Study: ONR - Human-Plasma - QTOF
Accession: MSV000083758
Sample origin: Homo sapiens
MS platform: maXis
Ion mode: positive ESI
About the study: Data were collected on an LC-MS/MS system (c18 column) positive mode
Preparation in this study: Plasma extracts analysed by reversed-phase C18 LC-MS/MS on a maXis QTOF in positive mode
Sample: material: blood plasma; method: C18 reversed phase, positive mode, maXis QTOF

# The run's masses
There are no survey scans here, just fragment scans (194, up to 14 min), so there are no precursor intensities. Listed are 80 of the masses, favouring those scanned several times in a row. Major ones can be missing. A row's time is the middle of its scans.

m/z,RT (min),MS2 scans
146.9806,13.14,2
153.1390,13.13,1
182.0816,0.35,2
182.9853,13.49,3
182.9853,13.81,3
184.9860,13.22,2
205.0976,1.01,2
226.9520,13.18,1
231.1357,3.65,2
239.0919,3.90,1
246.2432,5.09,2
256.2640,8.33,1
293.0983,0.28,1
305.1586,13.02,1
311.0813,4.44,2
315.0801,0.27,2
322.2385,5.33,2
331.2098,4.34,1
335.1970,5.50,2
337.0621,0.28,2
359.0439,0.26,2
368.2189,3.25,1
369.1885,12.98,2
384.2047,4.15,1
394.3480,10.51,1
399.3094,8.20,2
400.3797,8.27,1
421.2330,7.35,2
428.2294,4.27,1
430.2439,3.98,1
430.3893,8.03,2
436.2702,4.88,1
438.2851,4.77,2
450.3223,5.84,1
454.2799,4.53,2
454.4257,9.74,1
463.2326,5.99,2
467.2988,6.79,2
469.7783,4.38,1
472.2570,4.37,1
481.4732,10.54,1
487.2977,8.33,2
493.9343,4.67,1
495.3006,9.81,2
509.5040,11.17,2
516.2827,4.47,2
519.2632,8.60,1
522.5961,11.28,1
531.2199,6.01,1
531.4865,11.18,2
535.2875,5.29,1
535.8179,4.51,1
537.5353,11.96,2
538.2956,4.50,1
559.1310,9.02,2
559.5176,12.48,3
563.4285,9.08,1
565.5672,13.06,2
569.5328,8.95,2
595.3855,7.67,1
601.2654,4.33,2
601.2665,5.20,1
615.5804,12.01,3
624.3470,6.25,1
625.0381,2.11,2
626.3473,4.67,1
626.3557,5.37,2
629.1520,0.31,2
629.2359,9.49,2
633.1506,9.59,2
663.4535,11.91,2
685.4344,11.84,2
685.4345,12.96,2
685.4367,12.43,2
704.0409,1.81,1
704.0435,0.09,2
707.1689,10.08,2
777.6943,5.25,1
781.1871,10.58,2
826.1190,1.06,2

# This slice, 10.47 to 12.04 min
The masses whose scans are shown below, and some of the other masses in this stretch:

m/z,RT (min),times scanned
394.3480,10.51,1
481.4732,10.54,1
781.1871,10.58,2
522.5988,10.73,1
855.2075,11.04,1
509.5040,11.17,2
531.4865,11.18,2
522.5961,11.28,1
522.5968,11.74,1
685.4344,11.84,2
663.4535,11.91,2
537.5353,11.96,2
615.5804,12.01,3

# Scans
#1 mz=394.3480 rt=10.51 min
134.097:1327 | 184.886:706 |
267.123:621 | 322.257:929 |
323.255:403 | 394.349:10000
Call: [M+H]+ of C28H43N, probably DODPA, CC(C)(C)CC(C)(C)c1ccc(Nc2ccc(C(C)(C)CC(C)(C)C)cc2)cc1.

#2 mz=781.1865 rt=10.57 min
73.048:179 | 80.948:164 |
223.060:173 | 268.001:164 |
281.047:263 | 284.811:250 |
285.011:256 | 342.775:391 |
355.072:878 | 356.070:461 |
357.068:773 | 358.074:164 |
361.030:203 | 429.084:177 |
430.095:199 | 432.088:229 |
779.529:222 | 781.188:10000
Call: Likely siloxane background ion. This scan alone may not settle the call.

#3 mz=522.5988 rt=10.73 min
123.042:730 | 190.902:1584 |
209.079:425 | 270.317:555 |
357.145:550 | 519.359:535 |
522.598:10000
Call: Ion formula probably C36H76N+. This scan alone may not settle the call.

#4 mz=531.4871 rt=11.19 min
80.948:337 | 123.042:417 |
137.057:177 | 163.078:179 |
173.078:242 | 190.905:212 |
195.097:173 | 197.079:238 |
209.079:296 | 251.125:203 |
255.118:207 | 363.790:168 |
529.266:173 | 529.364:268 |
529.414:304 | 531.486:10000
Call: Composition C32H64N2NaO2+; not identified further. This ion alone may not settle the call.

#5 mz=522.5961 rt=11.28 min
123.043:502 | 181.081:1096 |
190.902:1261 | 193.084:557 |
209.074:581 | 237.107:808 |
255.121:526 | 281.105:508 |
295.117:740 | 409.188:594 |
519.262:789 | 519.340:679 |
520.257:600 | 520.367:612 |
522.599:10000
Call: Ion formula probably C36H76N+. This scan alone may not settle the call.

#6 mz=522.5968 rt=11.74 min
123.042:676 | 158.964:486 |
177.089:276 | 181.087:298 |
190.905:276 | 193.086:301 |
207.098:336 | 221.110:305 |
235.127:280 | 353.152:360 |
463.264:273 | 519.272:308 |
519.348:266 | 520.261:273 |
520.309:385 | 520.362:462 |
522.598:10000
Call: Ion formula probably C36H76N+. This scan alone may not settle the call.

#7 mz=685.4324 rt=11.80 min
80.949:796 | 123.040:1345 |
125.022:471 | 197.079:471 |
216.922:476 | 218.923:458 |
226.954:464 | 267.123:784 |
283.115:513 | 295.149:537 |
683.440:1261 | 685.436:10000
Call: Ion formula probably C42H63NaO4P+. This ion alone may not settle the call.

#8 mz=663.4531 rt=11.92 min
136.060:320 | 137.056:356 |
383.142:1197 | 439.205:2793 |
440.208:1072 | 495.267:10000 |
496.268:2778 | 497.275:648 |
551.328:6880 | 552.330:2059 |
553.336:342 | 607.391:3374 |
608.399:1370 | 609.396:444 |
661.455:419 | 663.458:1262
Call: Putatively Tris(2,4-di-tert-butylphenyl)phosphate (C42H63O4P, [M+H]+): O(c1ccc(C(C)(C)C)cc1C(C)(C)C)P(=O)(Oc1ccc(C(C)(C)C)cc1C(C)(C)C)Oc1ccc(C(C)(C)C)cc1C(C)(C)C.
Annotated peaks:
  m/z 608.399 C38H57O4P+•
  m/z 607.391 C38H56O4P+ (loss of C4H8)
  m/z 551.328 C34H48O4P+ (loss of C8H16)
  m/z 495.267 C30H40O4P+ (loss of C12H24)
  m/z 439.205 C26H32O4P+
  m/z 383.142 C22H24O4P+

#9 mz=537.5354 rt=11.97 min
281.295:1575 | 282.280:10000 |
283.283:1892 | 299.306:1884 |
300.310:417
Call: [M+H]+ of C34H68N2O2; a weak lead is N-[2-(hexadecanoylamino)ethyl]hexadecanamide, CCCCCCCCCCCCCCCC(=O)NCCNC(=O)CCCCCCCCCCCCCCC or something close to it. Likely class: Fatty Acyls.
Annotated peaks:
  m/z 299.306 C18H39N2O+
  m/z 282.280 C18H36NO+
  m/z 281.295 C18H37N2+

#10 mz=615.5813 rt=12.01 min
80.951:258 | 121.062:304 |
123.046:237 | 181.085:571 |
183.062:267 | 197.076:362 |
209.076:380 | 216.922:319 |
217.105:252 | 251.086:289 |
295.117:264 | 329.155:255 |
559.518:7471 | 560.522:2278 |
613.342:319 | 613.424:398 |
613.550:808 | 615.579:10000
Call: Likely inorganic or metal-containing ion. This scan alone may not settle the call.

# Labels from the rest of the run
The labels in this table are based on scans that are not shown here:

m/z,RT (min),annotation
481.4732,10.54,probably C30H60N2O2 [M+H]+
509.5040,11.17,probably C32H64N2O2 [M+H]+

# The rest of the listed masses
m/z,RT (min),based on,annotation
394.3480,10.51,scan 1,"likely DODPA, C28H43N [M+H]+, usually a lab contaminant"
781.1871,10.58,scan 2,probably a siloxane background ion
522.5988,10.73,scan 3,tentatively C36H76N+
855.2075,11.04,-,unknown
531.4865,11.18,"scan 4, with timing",probably [M+Na]+ of the molecule that gives 509.5040 (C32H64N2O2)
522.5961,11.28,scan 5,tentatively C36H76N+
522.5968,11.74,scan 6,tentatively C36H76N+
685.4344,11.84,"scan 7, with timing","probably [M+Na]+ of the molecule that gives 663.4535 (putatively Tris(2,4-di-tert-butylphenyl)phosphate), usually a lab contaminant"
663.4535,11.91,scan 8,"putatively Tris(2,4-di-tert-butylphenyl)phosphate, C42H63O4P [M+H]+, usually a lab contaminant"
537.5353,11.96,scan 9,"tentatively N-[2-(hexadecanoylamino)ethyl]hexadecanamide or an isomer, C34H68N2O2 [M+H]+, usually a lab contaminant"
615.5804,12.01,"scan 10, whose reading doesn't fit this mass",unknown

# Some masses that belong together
- At 11.17 min, 2 masses probably come from one molecule, C32H64N2O2: 509.5040 [M+H]+ and 531.4865 [M+Na]+.
- At 11.91 min, 2 masses probably come from one molecule, putatively Tris(2,4-di-tert-butylphenyl)phosphate (C42H63O4P), usually a lab contaminant: 663.4535 [M+H]+ and 685.4344 [M+Na]+.